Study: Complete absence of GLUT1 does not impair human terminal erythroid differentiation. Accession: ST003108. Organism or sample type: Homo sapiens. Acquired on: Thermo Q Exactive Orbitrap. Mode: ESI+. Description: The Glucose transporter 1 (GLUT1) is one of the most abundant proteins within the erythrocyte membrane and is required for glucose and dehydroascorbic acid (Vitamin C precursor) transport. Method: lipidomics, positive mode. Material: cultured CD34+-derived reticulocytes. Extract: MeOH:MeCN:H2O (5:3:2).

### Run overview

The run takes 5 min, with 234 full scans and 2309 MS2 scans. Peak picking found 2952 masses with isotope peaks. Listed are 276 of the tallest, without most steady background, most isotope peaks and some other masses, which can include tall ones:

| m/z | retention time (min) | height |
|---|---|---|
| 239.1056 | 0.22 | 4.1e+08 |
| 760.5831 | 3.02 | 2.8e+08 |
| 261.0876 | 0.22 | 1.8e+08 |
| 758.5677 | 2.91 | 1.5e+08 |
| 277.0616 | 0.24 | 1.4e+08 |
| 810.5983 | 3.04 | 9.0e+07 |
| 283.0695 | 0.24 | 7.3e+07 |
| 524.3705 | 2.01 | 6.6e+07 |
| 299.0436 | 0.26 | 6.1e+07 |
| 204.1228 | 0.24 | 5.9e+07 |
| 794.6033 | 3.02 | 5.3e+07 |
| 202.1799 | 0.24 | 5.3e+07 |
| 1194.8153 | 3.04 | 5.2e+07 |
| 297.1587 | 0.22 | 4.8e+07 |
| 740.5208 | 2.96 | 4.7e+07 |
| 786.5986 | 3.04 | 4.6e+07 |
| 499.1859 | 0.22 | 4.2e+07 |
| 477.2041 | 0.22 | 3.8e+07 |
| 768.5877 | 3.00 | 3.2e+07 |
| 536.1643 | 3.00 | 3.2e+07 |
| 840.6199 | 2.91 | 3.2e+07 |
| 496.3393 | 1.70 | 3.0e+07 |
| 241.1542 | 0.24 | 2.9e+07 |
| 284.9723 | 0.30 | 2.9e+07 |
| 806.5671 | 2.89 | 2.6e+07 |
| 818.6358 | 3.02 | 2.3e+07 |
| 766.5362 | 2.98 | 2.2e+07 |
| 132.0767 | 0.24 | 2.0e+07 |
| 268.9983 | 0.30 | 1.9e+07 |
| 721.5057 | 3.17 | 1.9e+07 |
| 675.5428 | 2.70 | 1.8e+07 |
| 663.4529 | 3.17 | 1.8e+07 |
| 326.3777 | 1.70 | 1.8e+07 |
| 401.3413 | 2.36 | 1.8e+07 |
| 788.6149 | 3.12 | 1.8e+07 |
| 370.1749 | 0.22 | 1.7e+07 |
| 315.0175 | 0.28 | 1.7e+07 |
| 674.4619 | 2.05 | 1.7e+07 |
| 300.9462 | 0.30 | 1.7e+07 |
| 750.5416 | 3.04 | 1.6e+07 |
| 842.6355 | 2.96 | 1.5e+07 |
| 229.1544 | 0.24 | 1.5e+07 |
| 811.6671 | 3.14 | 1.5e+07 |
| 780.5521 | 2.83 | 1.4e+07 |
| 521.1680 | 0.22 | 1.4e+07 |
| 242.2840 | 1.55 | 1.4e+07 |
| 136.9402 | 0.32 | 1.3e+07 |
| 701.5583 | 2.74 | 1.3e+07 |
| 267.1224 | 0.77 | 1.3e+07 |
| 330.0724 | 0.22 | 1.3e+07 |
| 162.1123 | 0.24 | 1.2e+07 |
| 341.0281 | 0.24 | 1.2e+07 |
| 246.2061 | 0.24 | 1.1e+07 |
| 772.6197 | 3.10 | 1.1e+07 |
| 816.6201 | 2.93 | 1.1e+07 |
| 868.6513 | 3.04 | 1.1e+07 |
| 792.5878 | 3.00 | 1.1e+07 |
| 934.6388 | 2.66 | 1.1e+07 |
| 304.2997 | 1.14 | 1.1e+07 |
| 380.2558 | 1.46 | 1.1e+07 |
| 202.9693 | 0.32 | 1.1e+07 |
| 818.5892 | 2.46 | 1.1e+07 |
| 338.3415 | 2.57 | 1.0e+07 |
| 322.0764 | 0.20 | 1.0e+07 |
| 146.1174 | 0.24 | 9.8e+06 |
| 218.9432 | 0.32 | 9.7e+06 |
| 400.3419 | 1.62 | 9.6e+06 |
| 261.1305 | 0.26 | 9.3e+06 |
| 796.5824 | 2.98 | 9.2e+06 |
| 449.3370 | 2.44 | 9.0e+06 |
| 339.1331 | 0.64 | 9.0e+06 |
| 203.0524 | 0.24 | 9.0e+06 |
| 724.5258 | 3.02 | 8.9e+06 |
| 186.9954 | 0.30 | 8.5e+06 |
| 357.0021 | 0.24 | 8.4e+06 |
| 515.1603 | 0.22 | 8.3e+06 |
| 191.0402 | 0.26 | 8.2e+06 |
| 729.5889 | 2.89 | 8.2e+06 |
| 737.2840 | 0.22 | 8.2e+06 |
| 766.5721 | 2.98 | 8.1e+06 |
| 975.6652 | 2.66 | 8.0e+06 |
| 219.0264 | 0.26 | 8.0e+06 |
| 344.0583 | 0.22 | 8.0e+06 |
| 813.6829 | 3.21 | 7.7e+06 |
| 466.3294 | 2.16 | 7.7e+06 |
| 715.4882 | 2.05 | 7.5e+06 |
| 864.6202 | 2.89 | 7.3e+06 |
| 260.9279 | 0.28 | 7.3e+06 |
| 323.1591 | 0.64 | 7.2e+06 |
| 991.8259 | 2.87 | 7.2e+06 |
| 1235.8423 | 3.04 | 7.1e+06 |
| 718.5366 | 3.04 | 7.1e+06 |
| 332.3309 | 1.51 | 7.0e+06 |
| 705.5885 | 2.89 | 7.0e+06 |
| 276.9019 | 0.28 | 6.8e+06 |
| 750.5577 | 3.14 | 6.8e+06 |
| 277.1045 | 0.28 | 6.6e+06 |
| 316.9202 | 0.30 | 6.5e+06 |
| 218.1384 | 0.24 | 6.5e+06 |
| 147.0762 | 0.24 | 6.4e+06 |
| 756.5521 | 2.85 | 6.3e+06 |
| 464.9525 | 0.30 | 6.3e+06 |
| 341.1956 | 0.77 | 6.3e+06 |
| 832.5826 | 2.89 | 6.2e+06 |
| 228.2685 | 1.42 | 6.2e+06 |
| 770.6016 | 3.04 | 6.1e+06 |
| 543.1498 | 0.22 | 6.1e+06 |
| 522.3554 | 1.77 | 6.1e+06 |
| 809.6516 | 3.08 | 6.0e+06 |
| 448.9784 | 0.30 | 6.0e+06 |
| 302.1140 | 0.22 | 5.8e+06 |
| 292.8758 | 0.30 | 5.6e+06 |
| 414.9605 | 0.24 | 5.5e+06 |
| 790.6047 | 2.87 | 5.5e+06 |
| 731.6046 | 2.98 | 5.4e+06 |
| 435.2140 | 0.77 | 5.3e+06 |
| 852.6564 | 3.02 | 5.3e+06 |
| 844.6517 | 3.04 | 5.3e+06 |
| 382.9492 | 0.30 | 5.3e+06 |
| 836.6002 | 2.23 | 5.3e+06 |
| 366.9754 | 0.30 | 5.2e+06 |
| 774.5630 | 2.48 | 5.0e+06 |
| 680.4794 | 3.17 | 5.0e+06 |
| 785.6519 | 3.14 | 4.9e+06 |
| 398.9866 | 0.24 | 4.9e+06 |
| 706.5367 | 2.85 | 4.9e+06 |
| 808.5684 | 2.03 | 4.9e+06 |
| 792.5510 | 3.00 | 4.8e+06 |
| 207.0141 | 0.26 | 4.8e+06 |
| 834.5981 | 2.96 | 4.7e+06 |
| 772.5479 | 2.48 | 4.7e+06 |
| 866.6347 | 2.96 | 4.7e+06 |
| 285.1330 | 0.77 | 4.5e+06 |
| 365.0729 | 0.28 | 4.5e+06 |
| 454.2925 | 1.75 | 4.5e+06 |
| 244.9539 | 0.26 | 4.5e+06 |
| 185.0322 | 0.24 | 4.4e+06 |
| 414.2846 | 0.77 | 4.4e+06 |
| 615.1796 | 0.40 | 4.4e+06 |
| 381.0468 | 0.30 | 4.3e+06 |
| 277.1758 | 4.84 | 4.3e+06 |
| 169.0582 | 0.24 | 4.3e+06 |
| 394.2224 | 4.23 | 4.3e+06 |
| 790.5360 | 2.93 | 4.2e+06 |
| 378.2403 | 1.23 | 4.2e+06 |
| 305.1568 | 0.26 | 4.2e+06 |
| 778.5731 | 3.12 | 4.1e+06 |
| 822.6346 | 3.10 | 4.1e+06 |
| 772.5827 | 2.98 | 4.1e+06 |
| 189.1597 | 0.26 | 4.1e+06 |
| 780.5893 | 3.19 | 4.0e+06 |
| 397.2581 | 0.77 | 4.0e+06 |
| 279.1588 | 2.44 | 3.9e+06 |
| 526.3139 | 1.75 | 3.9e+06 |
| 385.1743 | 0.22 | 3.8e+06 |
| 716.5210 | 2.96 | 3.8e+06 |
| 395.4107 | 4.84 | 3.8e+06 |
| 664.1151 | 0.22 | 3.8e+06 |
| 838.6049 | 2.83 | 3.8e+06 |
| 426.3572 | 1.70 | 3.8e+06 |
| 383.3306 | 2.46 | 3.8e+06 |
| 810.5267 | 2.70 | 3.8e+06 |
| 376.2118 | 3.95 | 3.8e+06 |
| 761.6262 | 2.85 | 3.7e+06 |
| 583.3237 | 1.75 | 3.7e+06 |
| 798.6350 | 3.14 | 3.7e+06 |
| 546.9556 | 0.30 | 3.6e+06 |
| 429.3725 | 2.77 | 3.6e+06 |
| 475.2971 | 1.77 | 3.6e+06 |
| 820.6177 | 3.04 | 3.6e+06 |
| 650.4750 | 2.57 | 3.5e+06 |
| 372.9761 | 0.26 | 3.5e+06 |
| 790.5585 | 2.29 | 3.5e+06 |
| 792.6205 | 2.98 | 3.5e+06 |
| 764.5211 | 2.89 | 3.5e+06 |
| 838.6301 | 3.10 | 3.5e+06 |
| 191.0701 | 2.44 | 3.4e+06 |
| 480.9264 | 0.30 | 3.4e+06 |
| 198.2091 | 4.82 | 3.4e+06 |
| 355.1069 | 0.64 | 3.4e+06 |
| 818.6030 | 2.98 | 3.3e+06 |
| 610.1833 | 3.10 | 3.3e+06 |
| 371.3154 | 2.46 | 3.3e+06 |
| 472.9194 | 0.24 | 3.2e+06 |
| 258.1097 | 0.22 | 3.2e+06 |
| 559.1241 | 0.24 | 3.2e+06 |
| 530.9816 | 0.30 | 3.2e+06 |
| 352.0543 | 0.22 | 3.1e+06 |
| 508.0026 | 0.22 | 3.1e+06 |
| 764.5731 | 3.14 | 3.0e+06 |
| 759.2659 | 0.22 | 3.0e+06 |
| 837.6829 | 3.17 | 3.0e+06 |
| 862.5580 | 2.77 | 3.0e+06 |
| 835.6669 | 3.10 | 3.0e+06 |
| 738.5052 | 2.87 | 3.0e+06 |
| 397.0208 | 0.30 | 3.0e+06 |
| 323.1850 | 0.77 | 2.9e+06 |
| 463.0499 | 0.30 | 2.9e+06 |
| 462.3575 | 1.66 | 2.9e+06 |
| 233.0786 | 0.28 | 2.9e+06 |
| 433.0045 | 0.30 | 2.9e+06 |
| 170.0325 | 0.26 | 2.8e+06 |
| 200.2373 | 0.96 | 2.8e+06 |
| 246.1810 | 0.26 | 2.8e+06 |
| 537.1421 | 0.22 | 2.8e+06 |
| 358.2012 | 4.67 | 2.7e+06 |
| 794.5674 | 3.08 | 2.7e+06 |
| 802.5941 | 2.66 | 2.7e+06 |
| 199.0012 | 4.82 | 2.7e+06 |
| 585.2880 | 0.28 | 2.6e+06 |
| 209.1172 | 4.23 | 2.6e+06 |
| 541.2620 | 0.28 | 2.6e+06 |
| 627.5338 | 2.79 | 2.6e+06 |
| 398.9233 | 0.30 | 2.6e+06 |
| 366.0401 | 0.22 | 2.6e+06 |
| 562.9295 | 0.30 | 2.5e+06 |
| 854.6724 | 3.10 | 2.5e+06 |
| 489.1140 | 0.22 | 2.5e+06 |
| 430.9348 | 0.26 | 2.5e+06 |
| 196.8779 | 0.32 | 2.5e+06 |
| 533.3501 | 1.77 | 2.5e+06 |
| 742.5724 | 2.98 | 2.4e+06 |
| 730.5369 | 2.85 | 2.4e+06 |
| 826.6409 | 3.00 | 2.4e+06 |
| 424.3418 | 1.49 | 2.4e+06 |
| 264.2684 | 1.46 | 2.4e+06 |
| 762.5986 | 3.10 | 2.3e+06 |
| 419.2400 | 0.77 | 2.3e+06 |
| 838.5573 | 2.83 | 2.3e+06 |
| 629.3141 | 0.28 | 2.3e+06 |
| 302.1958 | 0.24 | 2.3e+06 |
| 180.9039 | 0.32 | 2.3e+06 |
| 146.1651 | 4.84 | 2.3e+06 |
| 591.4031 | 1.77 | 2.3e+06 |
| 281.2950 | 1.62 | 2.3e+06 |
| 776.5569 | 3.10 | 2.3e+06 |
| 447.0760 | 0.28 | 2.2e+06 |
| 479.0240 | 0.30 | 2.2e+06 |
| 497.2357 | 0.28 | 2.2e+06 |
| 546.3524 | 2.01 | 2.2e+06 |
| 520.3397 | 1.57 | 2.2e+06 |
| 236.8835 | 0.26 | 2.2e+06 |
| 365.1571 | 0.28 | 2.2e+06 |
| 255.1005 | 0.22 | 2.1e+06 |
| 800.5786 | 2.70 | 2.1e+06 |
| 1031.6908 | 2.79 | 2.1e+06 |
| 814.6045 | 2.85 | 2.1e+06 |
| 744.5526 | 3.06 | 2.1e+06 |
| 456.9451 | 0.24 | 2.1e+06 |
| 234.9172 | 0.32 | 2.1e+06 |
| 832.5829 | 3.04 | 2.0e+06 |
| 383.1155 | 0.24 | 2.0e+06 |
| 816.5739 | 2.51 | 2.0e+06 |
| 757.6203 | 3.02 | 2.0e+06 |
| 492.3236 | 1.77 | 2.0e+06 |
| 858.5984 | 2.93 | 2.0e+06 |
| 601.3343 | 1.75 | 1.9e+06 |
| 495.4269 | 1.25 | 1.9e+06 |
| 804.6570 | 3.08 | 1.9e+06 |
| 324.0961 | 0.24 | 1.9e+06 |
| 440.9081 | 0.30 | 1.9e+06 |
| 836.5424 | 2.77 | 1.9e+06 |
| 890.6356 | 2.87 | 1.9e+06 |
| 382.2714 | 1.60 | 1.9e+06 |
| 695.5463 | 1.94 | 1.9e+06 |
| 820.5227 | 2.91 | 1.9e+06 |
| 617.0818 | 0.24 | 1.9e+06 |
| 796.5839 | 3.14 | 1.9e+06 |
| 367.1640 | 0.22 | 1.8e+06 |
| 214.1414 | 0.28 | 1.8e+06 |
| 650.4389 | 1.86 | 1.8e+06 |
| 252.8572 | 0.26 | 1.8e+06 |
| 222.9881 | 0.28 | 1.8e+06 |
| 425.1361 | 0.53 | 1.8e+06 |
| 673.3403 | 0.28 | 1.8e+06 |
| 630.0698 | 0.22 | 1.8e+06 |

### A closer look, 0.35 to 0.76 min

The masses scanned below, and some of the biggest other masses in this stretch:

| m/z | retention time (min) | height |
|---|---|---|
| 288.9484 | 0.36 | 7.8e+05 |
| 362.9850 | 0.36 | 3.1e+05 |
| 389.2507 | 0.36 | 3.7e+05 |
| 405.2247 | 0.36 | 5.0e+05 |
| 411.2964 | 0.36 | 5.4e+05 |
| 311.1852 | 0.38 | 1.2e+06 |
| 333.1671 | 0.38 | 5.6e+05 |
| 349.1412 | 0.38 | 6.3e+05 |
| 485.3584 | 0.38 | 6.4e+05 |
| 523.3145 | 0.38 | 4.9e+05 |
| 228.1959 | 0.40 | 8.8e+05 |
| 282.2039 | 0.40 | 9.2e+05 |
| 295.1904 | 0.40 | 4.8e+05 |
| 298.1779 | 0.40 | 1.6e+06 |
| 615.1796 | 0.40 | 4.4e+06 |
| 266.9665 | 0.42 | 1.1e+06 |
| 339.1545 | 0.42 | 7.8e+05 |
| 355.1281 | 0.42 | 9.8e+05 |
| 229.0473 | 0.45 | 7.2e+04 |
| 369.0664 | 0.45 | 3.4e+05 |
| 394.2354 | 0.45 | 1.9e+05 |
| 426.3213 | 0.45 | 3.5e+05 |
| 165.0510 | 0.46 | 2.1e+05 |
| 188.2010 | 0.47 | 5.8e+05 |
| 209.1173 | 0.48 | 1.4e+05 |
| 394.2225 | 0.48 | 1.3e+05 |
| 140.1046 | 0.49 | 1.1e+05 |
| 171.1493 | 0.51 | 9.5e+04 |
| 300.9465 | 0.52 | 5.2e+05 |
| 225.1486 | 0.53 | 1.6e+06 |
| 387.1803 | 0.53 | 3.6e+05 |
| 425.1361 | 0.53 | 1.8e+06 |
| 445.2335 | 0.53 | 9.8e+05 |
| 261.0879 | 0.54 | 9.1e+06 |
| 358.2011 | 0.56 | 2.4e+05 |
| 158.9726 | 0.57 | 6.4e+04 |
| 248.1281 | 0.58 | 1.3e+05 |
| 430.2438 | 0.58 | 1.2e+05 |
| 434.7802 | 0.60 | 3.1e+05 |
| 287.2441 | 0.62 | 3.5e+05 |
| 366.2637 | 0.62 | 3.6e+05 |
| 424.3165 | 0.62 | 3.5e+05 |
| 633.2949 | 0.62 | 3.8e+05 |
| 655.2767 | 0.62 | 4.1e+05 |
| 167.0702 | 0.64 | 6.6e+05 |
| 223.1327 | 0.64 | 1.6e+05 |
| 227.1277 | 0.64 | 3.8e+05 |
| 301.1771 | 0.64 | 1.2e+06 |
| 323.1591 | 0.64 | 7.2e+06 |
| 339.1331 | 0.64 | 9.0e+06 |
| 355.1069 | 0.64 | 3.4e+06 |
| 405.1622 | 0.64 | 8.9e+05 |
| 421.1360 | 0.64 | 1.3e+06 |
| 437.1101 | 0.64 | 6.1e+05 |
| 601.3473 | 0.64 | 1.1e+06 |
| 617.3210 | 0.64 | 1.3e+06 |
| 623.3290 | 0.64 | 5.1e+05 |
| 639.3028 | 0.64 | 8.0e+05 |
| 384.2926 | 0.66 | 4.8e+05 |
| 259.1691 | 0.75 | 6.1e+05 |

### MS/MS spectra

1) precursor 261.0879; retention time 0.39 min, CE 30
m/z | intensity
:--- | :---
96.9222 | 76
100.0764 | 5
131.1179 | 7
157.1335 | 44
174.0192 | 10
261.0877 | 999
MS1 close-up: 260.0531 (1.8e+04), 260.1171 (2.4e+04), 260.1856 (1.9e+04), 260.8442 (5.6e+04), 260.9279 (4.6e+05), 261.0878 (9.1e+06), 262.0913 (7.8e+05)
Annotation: Best ion formula, uncertain: C8H18N2NaO4S+.

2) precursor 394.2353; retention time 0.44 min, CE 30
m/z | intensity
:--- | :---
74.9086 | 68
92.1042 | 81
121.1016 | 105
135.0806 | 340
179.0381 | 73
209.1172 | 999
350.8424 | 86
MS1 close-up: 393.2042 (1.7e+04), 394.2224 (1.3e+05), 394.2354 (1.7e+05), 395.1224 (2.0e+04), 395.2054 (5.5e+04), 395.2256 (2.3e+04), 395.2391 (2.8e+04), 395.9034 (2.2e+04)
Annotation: By mass alone: 135.0806 C9H11O+, 121.1016 C9H13+.

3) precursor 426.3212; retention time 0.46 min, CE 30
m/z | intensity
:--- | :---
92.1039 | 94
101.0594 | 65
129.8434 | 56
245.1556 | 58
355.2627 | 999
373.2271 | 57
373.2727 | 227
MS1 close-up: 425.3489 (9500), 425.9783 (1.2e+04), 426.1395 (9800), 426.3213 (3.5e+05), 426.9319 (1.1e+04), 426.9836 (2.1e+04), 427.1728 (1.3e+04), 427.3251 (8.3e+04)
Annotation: Composition C24H44NO5+; not identified further. A better scan would help confirm this.

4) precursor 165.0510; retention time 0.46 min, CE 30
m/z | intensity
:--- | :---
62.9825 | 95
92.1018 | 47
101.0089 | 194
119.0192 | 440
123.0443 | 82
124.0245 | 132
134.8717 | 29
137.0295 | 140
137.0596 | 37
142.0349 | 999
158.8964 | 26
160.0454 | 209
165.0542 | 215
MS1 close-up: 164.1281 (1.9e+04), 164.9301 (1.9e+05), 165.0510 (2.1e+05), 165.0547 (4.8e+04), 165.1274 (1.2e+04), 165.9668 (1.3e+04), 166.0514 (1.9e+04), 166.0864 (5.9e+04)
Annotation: Probably not a sample metabolite as such: magnesium adduct ion, MgC6H9N2O2+. The spectrum may be mixed.

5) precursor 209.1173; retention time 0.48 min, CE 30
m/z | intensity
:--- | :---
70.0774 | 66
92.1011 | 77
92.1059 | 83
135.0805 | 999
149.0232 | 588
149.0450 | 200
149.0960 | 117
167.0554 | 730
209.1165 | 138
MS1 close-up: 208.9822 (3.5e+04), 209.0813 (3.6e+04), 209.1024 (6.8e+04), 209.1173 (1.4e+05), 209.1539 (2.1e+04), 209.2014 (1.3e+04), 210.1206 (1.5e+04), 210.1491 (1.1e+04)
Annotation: Composition C12H17O3+; not identified further. Possibly formed in the source. Some main peaks are unassigned, so the spectrum may be mixed. The spectrum may be mixed.

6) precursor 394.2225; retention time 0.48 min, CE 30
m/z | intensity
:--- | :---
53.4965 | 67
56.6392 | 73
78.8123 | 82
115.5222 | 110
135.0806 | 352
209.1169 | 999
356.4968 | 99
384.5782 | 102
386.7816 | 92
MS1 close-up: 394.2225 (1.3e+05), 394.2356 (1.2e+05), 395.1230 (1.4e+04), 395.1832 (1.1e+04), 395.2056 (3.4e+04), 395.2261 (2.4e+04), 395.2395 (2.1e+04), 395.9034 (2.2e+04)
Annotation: [M+NH4]+ of C21H28O6, probably Bisphenol A bis(2,3-dihydroxypropyl) ether, CC(C)(c1ccc(OCC(O)CO)cc1)c1ccc(OCC(O)CO)cc1. Likely class: Benzene and substituted derivatives.
Possible structures for C21H28O6 [M+NH4]+ (probability):
  Bisphenol A bis(2,3-dihydroxypropyl) ether, CC(C)(c1ccc(OCC(O)CO)cc1)c1ccc(OCC(O)CO)cc1 0.80
  other 0.20
Peaks:
  209.1169 C12H17O3+
  135.0806 C9H11O+

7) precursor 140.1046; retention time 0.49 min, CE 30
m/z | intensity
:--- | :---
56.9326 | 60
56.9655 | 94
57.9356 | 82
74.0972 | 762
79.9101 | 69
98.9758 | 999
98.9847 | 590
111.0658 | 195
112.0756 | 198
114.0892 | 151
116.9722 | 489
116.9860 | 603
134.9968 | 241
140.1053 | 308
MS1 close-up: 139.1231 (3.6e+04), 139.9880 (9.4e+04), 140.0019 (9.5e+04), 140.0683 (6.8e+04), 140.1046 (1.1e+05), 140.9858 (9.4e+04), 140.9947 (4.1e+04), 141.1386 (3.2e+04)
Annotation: By mass alone: 74.0972 C4H12N+. The spectrum may be mixed.

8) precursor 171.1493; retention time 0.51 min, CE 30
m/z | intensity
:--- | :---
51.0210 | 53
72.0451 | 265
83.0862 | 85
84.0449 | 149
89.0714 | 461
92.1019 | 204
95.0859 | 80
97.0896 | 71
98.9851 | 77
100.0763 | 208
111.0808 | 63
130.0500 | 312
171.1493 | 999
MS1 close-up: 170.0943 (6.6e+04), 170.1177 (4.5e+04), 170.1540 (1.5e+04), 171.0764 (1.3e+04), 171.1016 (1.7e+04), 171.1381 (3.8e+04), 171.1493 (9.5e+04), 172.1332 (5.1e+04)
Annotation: Tentatively 3-Cyclohexyl-1,1-dimethylurea, CN(C)C(=O)NC1CCCCC1 or a related isomer (C9H18N2O, [M+H]+). The spectrum may be mixed.
Possible structures for C9H18N2O [M+H]+ (probability):
  3-Cyclohexyl-1,1-dimethylurea, CN(C)C(=O)NC1CCCCC1 0.37
  other 0.63
Peaks:
  171.1493 precursor
  111.0808 C7H11O+ (loss of C2H8N2)
  100.0763 C5H10NO+ (loss of C4H9N)
  95.0859 C7H11+ (loss of C2H8N2O)
  89.0714 C3H9N2O+ (loss of C6H10)
  84.0449 C4H6NO+ (loss of C5H13N)
  83.0862 C6H11+ (loss of C3H8N2O)
  72.0451 C3H6NO+ (loss of C6H13N)

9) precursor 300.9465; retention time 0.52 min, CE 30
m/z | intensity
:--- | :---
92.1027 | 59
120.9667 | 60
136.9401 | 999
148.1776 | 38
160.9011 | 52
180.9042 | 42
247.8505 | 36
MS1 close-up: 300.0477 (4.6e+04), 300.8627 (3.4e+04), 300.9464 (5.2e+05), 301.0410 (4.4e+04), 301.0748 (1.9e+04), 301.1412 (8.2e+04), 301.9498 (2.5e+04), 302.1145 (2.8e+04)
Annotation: Probably not a sample metabolite as such: salt cluster ion, C6H9O6Na2K2+.

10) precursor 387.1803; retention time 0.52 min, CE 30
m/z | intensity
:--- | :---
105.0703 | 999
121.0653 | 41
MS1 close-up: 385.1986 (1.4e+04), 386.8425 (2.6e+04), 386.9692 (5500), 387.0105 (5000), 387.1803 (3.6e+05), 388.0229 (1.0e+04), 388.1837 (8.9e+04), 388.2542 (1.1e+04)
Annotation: Best ion formula, uncertain: C22H27O6+.
Peaks:
  121.0653 C8H9O+
  105.0703 C8H9+

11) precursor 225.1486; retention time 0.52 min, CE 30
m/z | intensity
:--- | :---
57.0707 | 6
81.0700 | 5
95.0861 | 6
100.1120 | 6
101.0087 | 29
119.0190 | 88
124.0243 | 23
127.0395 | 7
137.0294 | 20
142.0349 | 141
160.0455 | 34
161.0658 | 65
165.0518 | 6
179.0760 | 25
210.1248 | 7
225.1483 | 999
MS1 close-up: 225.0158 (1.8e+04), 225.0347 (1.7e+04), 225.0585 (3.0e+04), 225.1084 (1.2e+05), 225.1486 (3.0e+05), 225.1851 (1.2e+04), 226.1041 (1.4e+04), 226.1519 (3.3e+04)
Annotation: Best ion formula, uncertain: C13H21O3+. The call may need more than this one scan.

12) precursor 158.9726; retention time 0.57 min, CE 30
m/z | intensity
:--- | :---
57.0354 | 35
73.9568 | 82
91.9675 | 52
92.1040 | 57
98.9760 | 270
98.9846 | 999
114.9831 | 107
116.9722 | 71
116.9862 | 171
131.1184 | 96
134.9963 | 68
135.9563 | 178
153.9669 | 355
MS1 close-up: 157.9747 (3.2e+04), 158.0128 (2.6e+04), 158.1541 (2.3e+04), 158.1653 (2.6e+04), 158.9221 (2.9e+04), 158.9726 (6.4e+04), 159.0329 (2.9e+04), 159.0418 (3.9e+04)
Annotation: Likely inorganic or metal-containing ion. The spectrum may be mixed.

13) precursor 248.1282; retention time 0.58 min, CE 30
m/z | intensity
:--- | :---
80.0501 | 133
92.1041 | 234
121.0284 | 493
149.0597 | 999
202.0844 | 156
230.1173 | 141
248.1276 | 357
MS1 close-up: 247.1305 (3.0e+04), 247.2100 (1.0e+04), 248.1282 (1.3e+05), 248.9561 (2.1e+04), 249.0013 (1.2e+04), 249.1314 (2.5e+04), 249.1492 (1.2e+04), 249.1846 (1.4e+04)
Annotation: Composition C14H18NO3+; not identified further.
Peaks:
  248.1276 precursor
  149.0597 C9H9O2+ (loss of C5H9NO)
  121.0284 C7H5O2+
  80.0501 C5H6N+

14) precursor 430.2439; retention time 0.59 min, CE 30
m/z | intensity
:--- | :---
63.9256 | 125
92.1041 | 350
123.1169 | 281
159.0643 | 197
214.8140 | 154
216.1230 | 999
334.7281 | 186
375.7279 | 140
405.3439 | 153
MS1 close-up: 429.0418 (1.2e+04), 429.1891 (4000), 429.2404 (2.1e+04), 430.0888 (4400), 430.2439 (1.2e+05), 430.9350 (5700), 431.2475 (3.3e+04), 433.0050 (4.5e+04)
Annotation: Composition C21H36NO8+; not identified further. A better scan would help confirm this.

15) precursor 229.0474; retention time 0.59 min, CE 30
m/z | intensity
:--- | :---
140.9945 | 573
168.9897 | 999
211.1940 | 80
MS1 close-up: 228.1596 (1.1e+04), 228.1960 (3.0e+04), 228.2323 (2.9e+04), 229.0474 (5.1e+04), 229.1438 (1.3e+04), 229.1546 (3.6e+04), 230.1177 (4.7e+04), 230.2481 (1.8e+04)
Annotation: Best ion formula, uncertain: C6H14O7P+. The spectrum may be mixed.
Peaks:
  168.9897 C3H6O6P+ (loss of C3H8O)
  140.9945 C2H6O5P+ (loss of C4H8O2)

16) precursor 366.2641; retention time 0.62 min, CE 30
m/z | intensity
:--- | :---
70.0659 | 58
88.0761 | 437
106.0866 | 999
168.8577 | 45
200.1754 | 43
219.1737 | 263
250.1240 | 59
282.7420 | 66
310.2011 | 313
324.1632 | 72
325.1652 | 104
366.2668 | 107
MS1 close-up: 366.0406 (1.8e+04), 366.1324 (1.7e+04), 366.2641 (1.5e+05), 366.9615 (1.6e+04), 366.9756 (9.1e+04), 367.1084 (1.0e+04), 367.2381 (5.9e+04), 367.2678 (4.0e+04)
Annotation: Tentatively CC(C)(C)c1cc(CCC(=O)N(CCO)CCO)cc(C(C)(C)C)c1O (C21H35NO4, [M+H]+).
Possible structures for C21H35NO4 [M+H]+ (probability):
  CC(C)(C)c1cc(CCC(=O)N(CCO)CCO)cc(C(C)(C)C)c1O 0.56
  other 0.44
Peaks:
  366.2668 precursor
  106.0866 C4H12NO2+
  88.0761 C4H10NO+
  70.0659 C4H8N+

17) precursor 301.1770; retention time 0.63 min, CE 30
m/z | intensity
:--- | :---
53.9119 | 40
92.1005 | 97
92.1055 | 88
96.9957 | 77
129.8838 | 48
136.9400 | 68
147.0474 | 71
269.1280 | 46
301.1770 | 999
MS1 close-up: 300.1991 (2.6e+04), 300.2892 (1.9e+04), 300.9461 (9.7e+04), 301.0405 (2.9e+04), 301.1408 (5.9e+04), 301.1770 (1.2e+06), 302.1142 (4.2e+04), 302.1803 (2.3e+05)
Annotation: Best ion formula, uncertain: C17H26NaO3+. This ion alone may not settle the call.

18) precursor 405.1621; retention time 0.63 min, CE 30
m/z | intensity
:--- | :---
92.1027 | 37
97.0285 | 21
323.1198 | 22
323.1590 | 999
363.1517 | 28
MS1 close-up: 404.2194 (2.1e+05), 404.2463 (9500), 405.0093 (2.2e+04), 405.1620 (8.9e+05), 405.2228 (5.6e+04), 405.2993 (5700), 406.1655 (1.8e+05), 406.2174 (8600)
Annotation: Formula candidates: C15H25N4O9+, score 0.10.

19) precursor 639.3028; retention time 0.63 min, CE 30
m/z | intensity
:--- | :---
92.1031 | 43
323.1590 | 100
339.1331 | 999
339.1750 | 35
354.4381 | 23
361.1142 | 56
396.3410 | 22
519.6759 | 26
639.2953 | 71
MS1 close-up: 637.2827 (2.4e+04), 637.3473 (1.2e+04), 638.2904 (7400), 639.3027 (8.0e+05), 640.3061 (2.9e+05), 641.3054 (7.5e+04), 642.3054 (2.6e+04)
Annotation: Formula candidates: C36H44N2NaO7+, score 0.08.

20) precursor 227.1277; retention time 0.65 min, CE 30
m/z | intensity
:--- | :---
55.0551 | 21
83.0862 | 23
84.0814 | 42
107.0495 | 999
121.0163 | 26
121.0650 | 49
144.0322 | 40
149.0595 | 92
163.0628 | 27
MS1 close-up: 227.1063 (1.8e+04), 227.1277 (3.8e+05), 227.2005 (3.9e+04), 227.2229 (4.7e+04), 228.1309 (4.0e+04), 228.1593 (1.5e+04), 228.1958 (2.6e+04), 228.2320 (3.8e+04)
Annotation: Ion C12H19O4+, likely [M+H]+ of C12H18O4; structure open.
Peaks:
  149.0595 C9H9O2+
  121.0650 C8H9O+
  107.0495 C7H7O+

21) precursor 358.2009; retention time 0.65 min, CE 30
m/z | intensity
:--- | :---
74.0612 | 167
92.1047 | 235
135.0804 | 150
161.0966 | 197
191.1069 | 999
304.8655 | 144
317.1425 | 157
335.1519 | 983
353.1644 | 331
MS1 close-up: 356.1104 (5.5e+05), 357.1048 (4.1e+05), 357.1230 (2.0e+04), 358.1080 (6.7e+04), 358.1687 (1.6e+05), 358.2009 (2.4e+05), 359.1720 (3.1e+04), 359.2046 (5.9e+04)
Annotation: [M+NH4]+ of C21H24O4, probably Bisphenol A diglycidyl ether, CC(C)(c1ccc(OCC2CO2)cc1)c1ccc(OCC2CO2)cc1. Some main peaks are unassigned, so the spectrum may be mixed. The spectrum may be mixed.

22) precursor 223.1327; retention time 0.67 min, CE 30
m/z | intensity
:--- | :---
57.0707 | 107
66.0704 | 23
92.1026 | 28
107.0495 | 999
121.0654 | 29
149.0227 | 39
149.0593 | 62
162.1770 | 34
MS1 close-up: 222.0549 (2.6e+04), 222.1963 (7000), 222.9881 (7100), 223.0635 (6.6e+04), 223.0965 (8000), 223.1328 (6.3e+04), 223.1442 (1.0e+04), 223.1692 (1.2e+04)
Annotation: Ion C13H19O3+, likely [M+H]+ of C13H18O3; structure open.
Possible structures for C13H18O3 [M+H]+ (probability):
  2-methylpropyl 3-(4-hydroxyphenyl)propanoate, CC(C)COC(=O)CCc1ccc(O)cc1 0.19
  other 0.81
Peaks:
  149.0593 C9H9O2+ (loss of C4H10O)
  107.0495 C7H7O+
  57.0707 C4H9+

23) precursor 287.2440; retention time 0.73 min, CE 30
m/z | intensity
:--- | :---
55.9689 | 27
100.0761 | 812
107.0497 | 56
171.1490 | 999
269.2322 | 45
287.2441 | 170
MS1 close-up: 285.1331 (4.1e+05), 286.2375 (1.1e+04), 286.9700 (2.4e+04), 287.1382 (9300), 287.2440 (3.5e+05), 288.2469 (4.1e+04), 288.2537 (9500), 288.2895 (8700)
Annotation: Tentatively N1,N12-Diacetylspermine, CC(=O)NCCCNCCCCNCCCNC(C)=O (C14H30N4O2, [M+H]+).
Possible structures for C14H30N4O2 [M+H]+ (probability):
  N1,N12-Diacetylspermine, CC(=O)NCCCNCCCCNCCCNC(C)=O 0.68
  other 0.32
Peaks:
  287.2441 precursor
  171.1490 C9H19N2O+
  107.0497 C7H7O+
  100.0761 C5H10NO+

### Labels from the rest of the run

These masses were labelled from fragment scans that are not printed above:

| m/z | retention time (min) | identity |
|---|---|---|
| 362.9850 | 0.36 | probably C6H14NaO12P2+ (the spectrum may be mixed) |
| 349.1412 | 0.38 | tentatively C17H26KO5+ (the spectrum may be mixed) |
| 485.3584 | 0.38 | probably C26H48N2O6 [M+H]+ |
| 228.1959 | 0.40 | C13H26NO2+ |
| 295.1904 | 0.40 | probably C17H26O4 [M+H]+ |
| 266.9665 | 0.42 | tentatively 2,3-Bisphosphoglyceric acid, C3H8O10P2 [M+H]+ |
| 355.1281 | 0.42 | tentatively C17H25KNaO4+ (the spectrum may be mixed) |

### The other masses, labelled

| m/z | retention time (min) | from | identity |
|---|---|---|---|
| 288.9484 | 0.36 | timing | probably [M+Na]+ of the molecule that gives 266.9665 (tentatively 2,3-Bisphosphoglyceric acid) |
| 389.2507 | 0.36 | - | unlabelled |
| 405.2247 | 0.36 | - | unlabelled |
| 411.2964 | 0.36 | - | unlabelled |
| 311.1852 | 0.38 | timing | probably [M+H]+ of the molecule that gives 349.1412 (tentatively C17H26O5) |
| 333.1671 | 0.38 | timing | probably [M+Na]+ of the molecule that gives 349.1412 (tentatively C17H26O5) |
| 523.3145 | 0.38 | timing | probably [M+K]+ of the molecule that gives 485.3584 (C26H48N2O6) |
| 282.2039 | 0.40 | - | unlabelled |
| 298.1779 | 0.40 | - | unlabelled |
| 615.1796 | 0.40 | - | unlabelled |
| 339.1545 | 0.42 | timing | probably [M+2Na-H]+ of the molecule that gives 295.1904 (C17H26O4) |
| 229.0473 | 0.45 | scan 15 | tentatively C6H14O7P+ (the spectrum may be mixed) |
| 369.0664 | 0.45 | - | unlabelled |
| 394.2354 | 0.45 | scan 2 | unlabelled |
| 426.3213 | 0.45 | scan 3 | probably C24H44NO5+ |
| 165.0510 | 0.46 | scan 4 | probably a magnesium adduct ion |
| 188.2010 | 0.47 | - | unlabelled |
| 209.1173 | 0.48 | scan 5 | probably C12H17O3+ (the spectrum may be mixed) |
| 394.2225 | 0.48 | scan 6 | likely Bisphenol A bis(2,3-dihydroxypropyl) ether, C21H28O6 [M+NH4]+, usually a lab contaminant |
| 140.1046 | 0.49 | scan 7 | unlabelled |
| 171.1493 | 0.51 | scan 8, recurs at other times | tentatively 3-Cyclohexyl-1,1-dimethylurea or an isomer, C9H18N2O [M+H]+ (the spectrum may be mixed) (perhaps background, or a peak's tail) |
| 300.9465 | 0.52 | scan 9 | probably a salt cluster ion |
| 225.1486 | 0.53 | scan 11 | tentatively C13H21O3+ |
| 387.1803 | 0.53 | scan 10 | tentatively C22H27O6+ |
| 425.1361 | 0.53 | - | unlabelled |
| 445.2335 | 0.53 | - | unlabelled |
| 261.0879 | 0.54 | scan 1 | tentatively C8H18N2NaO4S+ |
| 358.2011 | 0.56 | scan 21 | likely Bisphenol A diglycidyl ether, C21H24O4 [M+NH4]+ (the spectrum may be mixed), usually a lab contaminant |
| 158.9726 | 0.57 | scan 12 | probably an inorganic or metal-containing ion |
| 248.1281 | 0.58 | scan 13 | C14H18NO3+ |
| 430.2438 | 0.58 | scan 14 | probably C21H36NO8+ |
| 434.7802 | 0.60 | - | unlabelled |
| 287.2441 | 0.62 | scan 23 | tentatively N1,N12-Diacetylspermine, C14H30N4O2 [M+H]+ |
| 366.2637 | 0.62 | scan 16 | tentatively CC(C)(C)c1cc(CCC(=O)N(CCO)CCO)cc(C(C)(C)C)c1O, C21H35NO4 [M+H]+ |
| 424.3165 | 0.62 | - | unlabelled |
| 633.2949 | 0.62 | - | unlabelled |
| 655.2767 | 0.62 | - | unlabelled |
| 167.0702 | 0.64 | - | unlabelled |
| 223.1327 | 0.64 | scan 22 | probably C13H18O3 [M+H]+ |
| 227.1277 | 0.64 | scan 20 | probably C12H18O4 [M+H]+ |
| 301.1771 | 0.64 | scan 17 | tentatively C17H26NaO3+ |
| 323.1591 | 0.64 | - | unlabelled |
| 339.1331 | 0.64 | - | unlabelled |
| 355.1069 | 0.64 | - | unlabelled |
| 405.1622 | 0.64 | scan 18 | unlabelled |
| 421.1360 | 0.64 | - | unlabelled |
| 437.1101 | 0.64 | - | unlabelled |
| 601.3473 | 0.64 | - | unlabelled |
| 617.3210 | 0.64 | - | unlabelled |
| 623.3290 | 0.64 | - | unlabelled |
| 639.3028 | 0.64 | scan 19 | unlabelled |
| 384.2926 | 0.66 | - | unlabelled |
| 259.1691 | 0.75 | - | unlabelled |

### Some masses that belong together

- At 0.38 min, 2 masses probably come from one molecule, C26H48N2O6: 485.3584 [M+H]+ and 523.3145 [M+K]+.
- At 0.38 min, 3 masses probably come from one molecule, C17H26O5: 349.1412 [M+K]+, 311.1852 [M+H]+ and 333.1671 [M+Na]+.
- At 0.40 min, 2 masses probably come from one molecule, C17H26O4: 295.1904 [M+H]+ and 339.1545 [M+2Na-H]+.
- At 0.42 min, 2 masses probably come from one molecule, tentatively 2,3-Bisphosphoglyceric acid (C3H8O10P2): 266.9665 [M+H]+ and 288.9484 [M+Na]+.